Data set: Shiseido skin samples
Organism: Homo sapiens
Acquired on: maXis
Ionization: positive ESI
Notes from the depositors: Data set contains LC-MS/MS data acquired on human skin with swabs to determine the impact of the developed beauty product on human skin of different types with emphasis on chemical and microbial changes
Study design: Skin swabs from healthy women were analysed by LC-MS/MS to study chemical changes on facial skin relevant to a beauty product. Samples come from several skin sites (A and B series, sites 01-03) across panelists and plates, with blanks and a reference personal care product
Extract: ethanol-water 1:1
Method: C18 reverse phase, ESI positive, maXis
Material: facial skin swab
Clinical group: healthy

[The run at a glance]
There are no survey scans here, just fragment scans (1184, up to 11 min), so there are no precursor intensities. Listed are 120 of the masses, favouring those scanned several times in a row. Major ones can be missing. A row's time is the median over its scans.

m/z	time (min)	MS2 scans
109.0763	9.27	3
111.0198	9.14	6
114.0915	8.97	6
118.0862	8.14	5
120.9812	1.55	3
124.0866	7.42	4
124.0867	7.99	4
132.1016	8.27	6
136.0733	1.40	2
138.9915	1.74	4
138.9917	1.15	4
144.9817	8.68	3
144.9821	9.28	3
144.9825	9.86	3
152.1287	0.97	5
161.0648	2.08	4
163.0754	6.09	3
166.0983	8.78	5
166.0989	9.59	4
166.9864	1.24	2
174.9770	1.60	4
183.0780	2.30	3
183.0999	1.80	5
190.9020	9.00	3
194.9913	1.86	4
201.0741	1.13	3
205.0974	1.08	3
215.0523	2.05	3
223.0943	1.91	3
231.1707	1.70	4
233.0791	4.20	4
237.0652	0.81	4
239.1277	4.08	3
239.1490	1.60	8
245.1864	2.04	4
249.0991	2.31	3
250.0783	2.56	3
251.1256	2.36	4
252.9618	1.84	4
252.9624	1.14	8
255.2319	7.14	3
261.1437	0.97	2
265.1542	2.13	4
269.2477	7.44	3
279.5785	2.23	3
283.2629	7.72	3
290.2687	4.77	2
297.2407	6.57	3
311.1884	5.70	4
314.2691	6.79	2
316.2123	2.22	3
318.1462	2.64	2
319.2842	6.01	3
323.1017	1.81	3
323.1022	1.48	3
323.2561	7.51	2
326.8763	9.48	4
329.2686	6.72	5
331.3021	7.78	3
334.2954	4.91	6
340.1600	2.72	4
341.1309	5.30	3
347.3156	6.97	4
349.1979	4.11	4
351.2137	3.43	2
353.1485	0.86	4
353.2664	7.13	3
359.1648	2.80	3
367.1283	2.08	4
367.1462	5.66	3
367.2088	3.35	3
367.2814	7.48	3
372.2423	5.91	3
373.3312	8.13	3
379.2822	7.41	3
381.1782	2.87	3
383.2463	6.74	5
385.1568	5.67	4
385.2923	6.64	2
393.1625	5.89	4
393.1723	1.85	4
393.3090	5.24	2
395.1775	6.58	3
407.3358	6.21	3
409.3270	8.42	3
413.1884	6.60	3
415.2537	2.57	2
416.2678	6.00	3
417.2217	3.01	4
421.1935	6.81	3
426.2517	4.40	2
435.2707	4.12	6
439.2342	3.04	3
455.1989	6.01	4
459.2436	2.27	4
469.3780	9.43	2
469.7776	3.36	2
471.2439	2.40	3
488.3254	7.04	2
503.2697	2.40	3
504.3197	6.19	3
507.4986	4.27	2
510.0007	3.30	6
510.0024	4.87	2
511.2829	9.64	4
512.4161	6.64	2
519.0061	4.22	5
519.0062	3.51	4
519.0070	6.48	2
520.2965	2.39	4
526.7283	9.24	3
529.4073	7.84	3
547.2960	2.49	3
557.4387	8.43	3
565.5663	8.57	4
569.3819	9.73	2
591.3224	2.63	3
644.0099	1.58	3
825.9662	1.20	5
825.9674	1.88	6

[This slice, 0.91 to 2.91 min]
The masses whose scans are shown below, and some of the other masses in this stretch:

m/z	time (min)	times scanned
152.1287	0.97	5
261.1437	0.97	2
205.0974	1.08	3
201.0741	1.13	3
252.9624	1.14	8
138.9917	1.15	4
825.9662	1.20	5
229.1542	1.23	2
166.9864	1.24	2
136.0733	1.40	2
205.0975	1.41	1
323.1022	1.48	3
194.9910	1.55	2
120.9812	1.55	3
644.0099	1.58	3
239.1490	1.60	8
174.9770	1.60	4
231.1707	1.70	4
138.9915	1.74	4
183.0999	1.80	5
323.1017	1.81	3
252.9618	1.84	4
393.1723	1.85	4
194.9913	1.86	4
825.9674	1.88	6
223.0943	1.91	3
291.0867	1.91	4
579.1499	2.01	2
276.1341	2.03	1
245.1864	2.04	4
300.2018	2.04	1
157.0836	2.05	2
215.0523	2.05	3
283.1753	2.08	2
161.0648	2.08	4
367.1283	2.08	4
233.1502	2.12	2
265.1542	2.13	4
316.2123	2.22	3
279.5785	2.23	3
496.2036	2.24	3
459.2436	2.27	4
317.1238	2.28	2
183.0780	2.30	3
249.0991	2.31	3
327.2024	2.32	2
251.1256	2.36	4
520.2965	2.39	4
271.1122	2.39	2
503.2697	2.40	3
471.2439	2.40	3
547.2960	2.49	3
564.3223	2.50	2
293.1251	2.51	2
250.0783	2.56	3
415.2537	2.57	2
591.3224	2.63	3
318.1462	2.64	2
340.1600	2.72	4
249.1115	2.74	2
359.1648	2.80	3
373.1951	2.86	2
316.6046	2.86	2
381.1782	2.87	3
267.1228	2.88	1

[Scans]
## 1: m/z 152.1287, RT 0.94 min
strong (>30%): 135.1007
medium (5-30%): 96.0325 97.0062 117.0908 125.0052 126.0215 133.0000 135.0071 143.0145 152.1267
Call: C6H18NO3+; most likely C6H14O3 as [M+NH4]+. No structure assigned. Confidence 0.94. Class: Organooxygen compounds.
Structure candidates for C6H14O3 [M+NH4]+, most likely first:
- 1,1'-oxydi-2-propanol, CC(O)COCC(C)O: 5%
- 2-(2-Ethoxyethoxy)ethanol, CCOCCOCCO: 5%
- not listed: 90%
Peak assignments:
- m/z 152.1267 C6H18NO3+ precursor
- m/z 135.1007 C6H15O3+ loss of NH3
- m/z 117.0908 C6H13O2+ loss of H2O + NH3

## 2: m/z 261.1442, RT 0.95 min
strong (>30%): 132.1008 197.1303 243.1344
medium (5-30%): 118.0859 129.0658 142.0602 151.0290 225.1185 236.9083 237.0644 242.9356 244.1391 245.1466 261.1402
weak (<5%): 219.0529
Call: C11H21N2O5+; most likely C11H20N2O5 as [M+H]+. No structure assigned. Confidence 0.94.
Structure candidates for C11H20N2O5 [M+H]+, most likely first:
- Glu-Leu, CC(C)CC(NC(=O)C(N)CCC(=O)O)C(=O)O: 34%
- glutamylisoleucine, CCC(C)C(NC(=O)C(N)CCC(=O)O)C(=O)O: 5%
- not listed: 61%
Peak assignments:
- m/z 243.1344 C11H19N2O4+ loss of H2O
- m/z 197.1303 C10H17N2O2+ loss of CH2O2 + H2O
- m/z 132.1008 C6H14NO2+ loss of C5H7NO3
- m/z 129.0658 C5H9N2O2+ loss of C6H12O3
- m/z 118.0859 C5H12NO2+ loss of C6H9NO3

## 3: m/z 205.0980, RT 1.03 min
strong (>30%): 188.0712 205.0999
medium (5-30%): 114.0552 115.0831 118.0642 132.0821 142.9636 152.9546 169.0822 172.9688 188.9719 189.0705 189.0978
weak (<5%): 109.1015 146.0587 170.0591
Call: C11H13N2O2+; most likely C11H12N2O2 as [M+H]+. No structure assigned. Confidence 0.94.
Structure candidates for C11H12N2O2 [M+H]+, most likely first:
- 2-(1H-indol-3-ylmethylamino)acetic acid, O=C(O)CNCc1c[nH]c2ccccc12: 14%
- Tryptophan, NC(Cc1c[nH]c2ccccc12)C(=O)O: 13%
- Isotryptophan, NC(Cc1cc2ccccc2[nH]1)C(=O)O: 8%
- not listed: 65%
Peak assignments:
- m/z 188.0712 C11H10NO2+ loss of NH3
- m/z 170.0591 C11H8NO+ loss of H2O + NH3
- m/z 146.0587 C9H8NO+ loss of C2H5NO
- m/z 132.0821 C9H10N+ loss of C2H3NO2
- m/z 118.0642 C8H8N+ loss of C3H5NO2
- m/z 114.0552 C5H8NO2+ loss of C6H5N
- m/z 109.1015 C8H13+ loss of C3N2O2

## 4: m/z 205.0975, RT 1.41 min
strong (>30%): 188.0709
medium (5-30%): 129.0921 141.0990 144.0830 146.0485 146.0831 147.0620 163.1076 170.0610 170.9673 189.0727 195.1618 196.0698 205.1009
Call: The ion is C11H13N2O2+. Confidence 0.99.
Peak assignments:
- m/z 188.0709 C11H10NO2+ loss of NH3
- m/z 170.0610 C11H8NO+ loss of H2O + NH3

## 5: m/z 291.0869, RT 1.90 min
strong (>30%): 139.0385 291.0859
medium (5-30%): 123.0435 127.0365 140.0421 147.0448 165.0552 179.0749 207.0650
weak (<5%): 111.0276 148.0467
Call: [M+H]+ of C15H14O6, probably epicatechin, Oc1cc(O)c2c(c1)OC(c1ccc(O)c(O)c1)C(O)C2. Confidence 0.81.
Structure candidates for C15H14O6 [M+H]+, most likely first:
- epicatechin, Oc1cc(O)c2c(c1)OC(c1ccc(O)c(O)c1)C(O)C2: 81%
- not listed: 19%
Peak assignments:
- m/z 291.0859 C15H15O6+ precursor
- m/z 207.0650 C11H11O4+ loss of C4H4O2
- m/z 165.0552 C9H9O3+ loss of C6H6O3
- m/z 147.0448 C9H7O2+ loss of C6H8O4
- m/z 139.0385 C7H7O3+ loss of C8H8O3
- m/z 123.0435 C7H7O2+ loss of C8H8O4
- m/z 111.0276 C2H7O5+ loss of C13H8O

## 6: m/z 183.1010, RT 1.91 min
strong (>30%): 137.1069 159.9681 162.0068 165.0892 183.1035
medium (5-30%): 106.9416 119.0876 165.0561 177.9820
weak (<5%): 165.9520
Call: Best ion formula, uncertain: C10H15O3+. A better scan would help confirm this. Much of the strong signal is not assigned to this ion.

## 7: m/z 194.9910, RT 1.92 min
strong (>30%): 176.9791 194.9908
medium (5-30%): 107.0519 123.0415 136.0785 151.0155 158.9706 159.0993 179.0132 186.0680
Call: Best ion formula, uncertain: C6H4NaO6+. A better scan would help confirm this.

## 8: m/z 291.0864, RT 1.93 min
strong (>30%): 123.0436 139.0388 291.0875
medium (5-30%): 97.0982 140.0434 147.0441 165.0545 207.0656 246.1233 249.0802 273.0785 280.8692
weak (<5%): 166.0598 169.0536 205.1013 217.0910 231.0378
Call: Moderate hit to epicatechin, Oc1cc(O)c2c(c1)OC(c1ccc(O)c(O)c1)C(O)C2; C15H14O6 as [M+H]+. The formula is firmer than the structure. The spectrum does not separate it from 3`,4,4`,5,7-Pentahydroxyflavan (Oc1cc(O)c2c(c1)OC(c1ccc(O)c(O)c1)CC2O).
Peak assignments:
- m/z 291.0875 C15H15O6+ precursor
- m/z 273.0785 C15H13O5+ loss of H2O
- m/z 207.0656 C11H11O4+ loss of C4H4O2
- m/z 165.0545 C9H9O3+ loss of C6H6O3
- m/z 147.0441 C9H7O2+ loss of C6H8O4
- m/z 139.0388 C7H7O3+ loss of C8H8O3
- m/z 123.0436 C7H7O2+ loss of C8H8O4

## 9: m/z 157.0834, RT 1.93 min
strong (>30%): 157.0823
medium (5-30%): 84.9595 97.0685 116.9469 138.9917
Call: Best ion formula, uncertain: C6H14NaO3+. A better scan would help confirm this.

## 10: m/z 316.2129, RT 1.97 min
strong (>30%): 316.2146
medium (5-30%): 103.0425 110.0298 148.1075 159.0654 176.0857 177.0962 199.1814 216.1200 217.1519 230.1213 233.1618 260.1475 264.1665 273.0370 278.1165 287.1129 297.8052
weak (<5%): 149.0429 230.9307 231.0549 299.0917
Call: Best ion formula, uncertain: C16H30NO5+. A better scan would help confirm this.

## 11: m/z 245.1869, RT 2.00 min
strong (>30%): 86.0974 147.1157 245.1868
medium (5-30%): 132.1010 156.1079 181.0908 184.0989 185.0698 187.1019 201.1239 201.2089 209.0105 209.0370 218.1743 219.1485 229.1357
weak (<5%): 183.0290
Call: C12H25N2O3+; most likely C12H24N2O3 as [M+H]+. No structure assigned. Confidence 0.82. Class: Carboxylic acids and derivatives. A better scan would help confirm this.
Structure candidates for C12H24N2O3 [M+H]+, most likely first:
- Leucylleucine, CC(C)CC(N)C(=O)NC(CC(C)C)C(=O)O: 15%
- H-Leu-Ile-OH, CCC(C)C(NC(=O)C(N)CC(C)C)C(=O)O: 4%
- not listed: 81%
Peak assignments:
- m/z 245.1868 C12H25N2O3+ precursor
- m/z 218.1743 C11H24NO3+ loss of HCN
- m/z 201.1239 C9H17N2O3+ loss of C3H8
- m/z 147.1157 C11H15+
- m/z 132.1010 C6H14NO2+ loss of C6H11NO
- m/z 86.0974 C5H12N+ loss of C7H13NO3

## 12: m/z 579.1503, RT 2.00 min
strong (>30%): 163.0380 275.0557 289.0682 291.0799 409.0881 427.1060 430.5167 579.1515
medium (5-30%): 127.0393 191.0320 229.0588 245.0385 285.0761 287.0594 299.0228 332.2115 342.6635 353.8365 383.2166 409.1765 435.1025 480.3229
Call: Best ion formula, uncertain: C30H27O12+. Confidence 0.59.
Peak assignments:
- m/z 579.1515 C30H27O12+ precursor
- m/z 427.1060 C22H19O9+ loss of C8H8O3
- m/z 409.0881 C22H17O8+ loss of C8H10O4
- m/z 299.0228 C8H11O12+
- m/z 287.0594 C8H15O11+
- m/z 285.0761 C16H13O5+
- m/z 275.0557 C14H11O6+
- m/z 191.0320 C10H7O4+
- m/z 163.0380 C9H7O3+
- m/z 127.0393 C6H7O3+

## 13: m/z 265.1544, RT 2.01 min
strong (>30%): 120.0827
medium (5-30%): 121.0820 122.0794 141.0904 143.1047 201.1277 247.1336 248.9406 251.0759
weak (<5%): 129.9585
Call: Small ions: 122.0794 C4H12NO3+. Tentative formulas, best first: C14H21N2O3+ 0.16.

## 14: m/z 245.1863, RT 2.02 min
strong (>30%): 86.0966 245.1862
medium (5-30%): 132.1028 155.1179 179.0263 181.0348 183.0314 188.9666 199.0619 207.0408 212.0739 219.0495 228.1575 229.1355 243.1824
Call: C12H25N2O3+; most likely C12H24N2O3 as [M+H]+. No structure assigned.

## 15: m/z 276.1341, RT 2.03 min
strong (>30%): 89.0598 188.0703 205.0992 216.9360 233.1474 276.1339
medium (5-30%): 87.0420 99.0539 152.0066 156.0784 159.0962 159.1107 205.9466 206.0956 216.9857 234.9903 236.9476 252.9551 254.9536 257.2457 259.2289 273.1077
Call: C14H18N3O3+; most likely C14H17N3O3 as [M+H]+. No structure assigned. Confidence 0.77.
Structure candidates for C14H17N3O3 [M+H]+, most likely first:
- Alanyl-tryptophan, CC(N)C(=O)NC(Cc1c[nH]c2ccccc12)C(=O)O: 46%
- CC(N)C(=O)NC(Cc1cc2ccccc2[nH]1)C(=O)O: 3%
- not listed: 51%
Peak assignments:
- m/z 276.1339 C14H18N3O3+ precursor
- m/z 205.0992 C11H13N2O2+ loss of C3H5NO
- m/z 188.0703 C11H10NO2+ loss of C3H8N2O
- m/z 99.0539 C4H7N2O+ loss of C10H11NO2

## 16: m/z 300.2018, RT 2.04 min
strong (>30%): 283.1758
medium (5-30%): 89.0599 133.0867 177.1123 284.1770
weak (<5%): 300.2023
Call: Hexaethylene glycol, OCCOCCOCCOCCOCCOCCO; C12H26O7, [M+NH4]+. No standard was run. Confidence 0.96.
Structure candidates for C12H26O7 [M+NH4]+, most likely first:
- Hexaethylene glycol, OCCOCCOCCOCCOCCOCCO: 96%
- not listed: 4%
Peak assignments:
- m/z 300.2023 C12H30NO7+ precursor
- m/z 283.1758 C12H27O7+ loss of NH3
- m/z 133.0867 C6H13O3+ (piece *CCOCCOCCO)
- m/z 89.0599 C4H9O2+ (piece *CCOCCO)

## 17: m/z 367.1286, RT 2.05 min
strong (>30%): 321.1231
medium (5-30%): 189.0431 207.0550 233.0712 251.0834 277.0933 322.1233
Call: Neutral losses: CH2O2 to 321.1231. Tentative formulas, best first: C18H18F3N2O3+ 0.12.

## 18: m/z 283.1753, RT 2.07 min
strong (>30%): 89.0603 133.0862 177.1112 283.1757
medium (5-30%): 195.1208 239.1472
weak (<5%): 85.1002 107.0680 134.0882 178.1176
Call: Elutes with scan 16, and together they fit one molecule, C12H26O7, as [M+NH4]+ there and [M+H]+ here. Tentative: Hexaethylene glycol (C12H26O7, [M+H]+), OCCOCCOCCOCCOCCOCCO, or a close isomer.
Peak assignments:
- m/z 283.1757 C12H27O7+ precursor
- m/z 239.1472 C10H23O6+ loss of C2H4O
- m/z 195.1208 C8H19O5+ loss of C4H8O2
- m/z 177.1112 C8H17O4+ loss of C4H10O3
- m/z 133.0862 C6H13O3+ loss of C6H14O4
- m/z 89.0603 C4H9O2+ loss of C8H18O5

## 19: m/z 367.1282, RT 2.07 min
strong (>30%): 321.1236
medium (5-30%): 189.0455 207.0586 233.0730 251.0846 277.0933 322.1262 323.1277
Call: Neutral losses: CH2O2 to 321.1236. Tentative formulas, best first: C18H18F3N2O3+ 0.13.

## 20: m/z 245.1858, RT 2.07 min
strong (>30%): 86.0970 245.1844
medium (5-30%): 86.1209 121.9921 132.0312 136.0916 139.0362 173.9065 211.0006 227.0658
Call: The ion is C12H25N2O3+. A better scan would help confirm this.

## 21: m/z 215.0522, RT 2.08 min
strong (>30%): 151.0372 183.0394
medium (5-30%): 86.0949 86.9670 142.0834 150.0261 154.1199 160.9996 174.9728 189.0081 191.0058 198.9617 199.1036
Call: Neutral losses: CH2O2 + H2O to 151.0372.

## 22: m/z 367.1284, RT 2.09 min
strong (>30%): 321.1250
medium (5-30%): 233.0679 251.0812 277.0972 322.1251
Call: Neutral losses: CH2O2 to 321.1250. Tentative formulas, best first: C18H18F3N2O3+ 0.11.

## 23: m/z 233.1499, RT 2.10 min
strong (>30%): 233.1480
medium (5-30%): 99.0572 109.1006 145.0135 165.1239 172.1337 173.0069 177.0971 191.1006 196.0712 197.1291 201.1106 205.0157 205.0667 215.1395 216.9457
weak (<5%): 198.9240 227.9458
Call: Neutral losses: H2O to 215.1395, 2 H2O to 197.1291. Small ions: 99.0572 C4H7N2O+.

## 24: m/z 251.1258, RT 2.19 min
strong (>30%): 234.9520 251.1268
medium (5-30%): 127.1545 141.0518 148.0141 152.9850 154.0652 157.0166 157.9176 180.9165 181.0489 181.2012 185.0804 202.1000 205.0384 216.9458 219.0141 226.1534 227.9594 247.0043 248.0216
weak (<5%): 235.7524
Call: Best ion formula, uncertain: C12H20NaO4+. A better scan would help confirm this.

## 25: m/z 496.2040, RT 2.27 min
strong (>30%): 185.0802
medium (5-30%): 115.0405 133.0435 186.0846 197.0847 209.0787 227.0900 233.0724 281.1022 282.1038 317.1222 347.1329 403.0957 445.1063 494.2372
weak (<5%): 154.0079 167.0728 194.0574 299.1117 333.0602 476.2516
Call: C20H34NO13+; most likely C20H30O13 as [M+NH4]+. No structure assigned. Confidence 0.93.
Structure candidates for C20H30O13 [M+NH4]+, most likely first:
- COc1cc(OC2OC(COC3OCC(O)C(O)C3O)C(O)C(O)C2O)cc(OC)c1OC: 10%
- Kelampayoside A, COc1cc(OC2OC(COC3OCC(O)(CO)C3O)C(O)C(O)C2O)cc(OC)c1OC: 4%
- not listed: 86%
Peak assignments:
- m/z 347.1329 C15H23O9+ loss of C5H11NO4
- m/z 317.1222 C14H21O8+ loss of C6H13NO5
- m/z 299.1117 C14H19O7+ loss of C6H15NO6
- m/z 227.0900 C11H15O5+
- m/z 209.0787 C11H13O4+
- m/z 185.0802 C9H13O4+
- m/z 115.0405 C5H7O3+

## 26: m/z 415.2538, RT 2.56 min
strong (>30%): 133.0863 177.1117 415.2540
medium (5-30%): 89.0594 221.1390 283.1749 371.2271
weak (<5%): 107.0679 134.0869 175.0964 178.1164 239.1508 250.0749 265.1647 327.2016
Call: [M+H]+, C18H38O10, OCCOCCOCCOCCOCCOCCOCCOCCOCCO, Nonaethylene glycol [level 2].
Peak assignments:
- m/z 415.2540 C18H39O10+ precursor
- m/z 371.2271 C16H35O9+ loss of C2H4O
- m/z 327.2016 C14H31O8+ (piece *OCCOCCOCCOCCOCCOCCOCCO)
- m/z 283.1749 C12H27O7+ (piece *OCCOCCOCCOCCOCCOCCO)
- m/z 265.1647 C12H25O6+ (piece *CCOCCOCCOCCOCCOCCO)
- m/z 239.1508 C10H23O6+ (piece *OCCOCCOCCOCCOCCO)
- m/z 221.1390 C10H21O5+ (piece *CCOCCOCCOCCOCCO)
- m/z 177.1117 C8H17O4+ (piece *CCOCCOCCOCCO)
- m/z 175.0964 C8H15O4+
- m/z 133.0863 C6H13O3+ (piece *CCOCCOCCO)
- m/z 89.0594 C4H9O2+ (piece *CCOCCO)

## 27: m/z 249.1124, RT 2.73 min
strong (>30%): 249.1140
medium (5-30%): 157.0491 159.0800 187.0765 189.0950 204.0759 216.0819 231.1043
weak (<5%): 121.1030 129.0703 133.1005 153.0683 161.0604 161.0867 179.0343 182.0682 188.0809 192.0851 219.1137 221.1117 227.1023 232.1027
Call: The ion is C14H17O4+. Confidence 0.95.
Peak assignments:
- m/z 249.1140 C14H17O4+ precursor
- m/z 231.1043 C14H15O3+ loss of H2O
- m/z 187.0765 C12H11O2+ loss of C2H6O2
- m/z 179.0343 C9H7O4+ loss of C5H10
- m/z 161.0604 C10H9O2+ loss of C4H8O2
- m/z 159.0800 C11H11O+ loss of C3H6O3
- m/z 157.0491 C7H9O4+ loss of C7H8
- m/z 153.0683 C12H9+
- m/z 133.1005 C10H13+ loss of C4H4O4
- m/z 129.0703 C10H9+ loss of C4H8O4
- m/z 121.1030 C9H13+ loss of C5H4O4

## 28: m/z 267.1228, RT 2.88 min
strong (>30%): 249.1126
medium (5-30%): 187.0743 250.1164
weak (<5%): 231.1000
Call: C14H19O5+; most likely C14H18O5 as [M+H]+. No structure assigned. Confidence 0.95.
Peak assignments:
- m/z 249.1126 C14H17O4+ loss of H2O
- m/z 231.1000 C14H15O3+ loss of 2 H2O
- m/z 187.0743 C12H11O2+

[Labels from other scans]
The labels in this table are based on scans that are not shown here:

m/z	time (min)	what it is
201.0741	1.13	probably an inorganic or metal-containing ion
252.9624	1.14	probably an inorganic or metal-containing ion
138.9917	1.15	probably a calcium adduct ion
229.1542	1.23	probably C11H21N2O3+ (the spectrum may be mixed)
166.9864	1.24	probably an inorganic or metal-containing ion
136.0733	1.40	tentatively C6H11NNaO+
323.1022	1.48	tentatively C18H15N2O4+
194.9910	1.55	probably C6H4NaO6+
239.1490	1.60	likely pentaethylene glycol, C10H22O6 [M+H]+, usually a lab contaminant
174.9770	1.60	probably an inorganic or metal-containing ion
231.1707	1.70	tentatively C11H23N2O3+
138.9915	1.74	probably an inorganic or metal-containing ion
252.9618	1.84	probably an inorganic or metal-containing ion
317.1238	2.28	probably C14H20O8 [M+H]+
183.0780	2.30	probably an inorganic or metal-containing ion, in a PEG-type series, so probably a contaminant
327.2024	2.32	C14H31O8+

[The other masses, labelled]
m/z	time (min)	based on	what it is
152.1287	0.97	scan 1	probably C6H14O3 [M+NH4]+
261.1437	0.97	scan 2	probably C11H20N2O5 [M+H]+
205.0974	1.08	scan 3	probably C11H12N2O2 [M+H]+
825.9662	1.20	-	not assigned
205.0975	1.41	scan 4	C11H13N2O2+
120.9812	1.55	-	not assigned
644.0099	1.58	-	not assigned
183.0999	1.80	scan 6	tentatively C10H15O3+ (the spectrum may be mixed)
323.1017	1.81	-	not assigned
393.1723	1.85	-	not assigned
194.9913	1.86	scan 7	tentatively C6H4NaO6+
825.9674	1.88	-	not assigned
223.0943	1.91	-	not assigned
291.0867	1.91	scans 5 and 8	likely epicatechin, C15H14O6 [M+H]+
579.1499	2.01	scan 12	tentatively C30H27O12+
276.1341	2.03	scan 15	probably C14H17N3O3 [M+H]+
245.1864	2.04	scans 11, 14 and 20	probably C12H24N2O3 [M+H]+
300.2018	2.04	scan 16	Hexaethylene glycol, C12H26O7 [M+NH4]+, usually a lab contaminant
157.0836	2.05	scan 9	tentatively C6H14NaO3+
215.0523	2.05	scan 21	not assigned
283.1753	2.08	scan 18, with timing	probably [M+H]+ of the molecule that gives 300.2018 (Hexaethylene glycol), usually a lab contaminant
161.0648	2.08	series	probably an ethoxylated polymer, one of a series with steps of C2H4O
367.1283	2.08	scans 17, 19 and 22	not assigned
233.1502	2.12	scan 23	not assigned
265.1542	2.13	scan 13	not assigned
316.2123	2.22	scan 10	tentatively C16H30NO5+
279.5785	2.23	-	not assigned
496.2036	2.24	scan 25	probably C20H30O13 [M+NH4]+
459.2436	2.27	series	probably an ethoxylated polymer, one of a series with steps of C2H4O
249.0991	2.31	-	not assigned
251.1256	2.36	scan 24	tentatively C12H20NaO4+
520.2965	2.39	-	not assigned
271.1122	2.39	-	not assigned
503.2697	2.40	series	probably an ethoxylated polymer, one of a series with steps of C2H4O
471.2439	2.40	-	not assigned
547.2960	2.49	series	probably an ethoxylated polymer, one of a series with steps of C2H4O
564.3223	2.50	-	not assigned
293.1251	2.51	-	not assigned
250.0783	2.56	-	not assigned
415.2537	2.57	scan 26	putatively Nonaethylene glycol, C18H38O10 [M+H]+, usually a lab contaminant
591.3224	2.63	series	probably an ethoxylated polymer, one of a series with steps of C2H4O
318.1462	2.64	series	probably an ethoxylated polymer, one of a series with steps of C2H4O
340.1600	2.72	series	probably an ethoxylated polymer, one of a series with steps of C2H4O
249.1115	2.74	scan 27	C14H17O4+
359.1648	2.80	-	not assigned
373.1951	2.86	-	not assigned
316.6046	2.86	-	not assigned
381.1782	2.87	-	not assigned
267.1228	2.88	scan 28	probably C14H18O5 [M+H]+

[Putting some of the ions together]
- At 2.04 min, 2 masses probably come from one molecule, Hexaethylene glycol (C12H26O7), usually a lab contaminant: 300.2018 [M+NH4]+ and 283.1753 [M+H]+.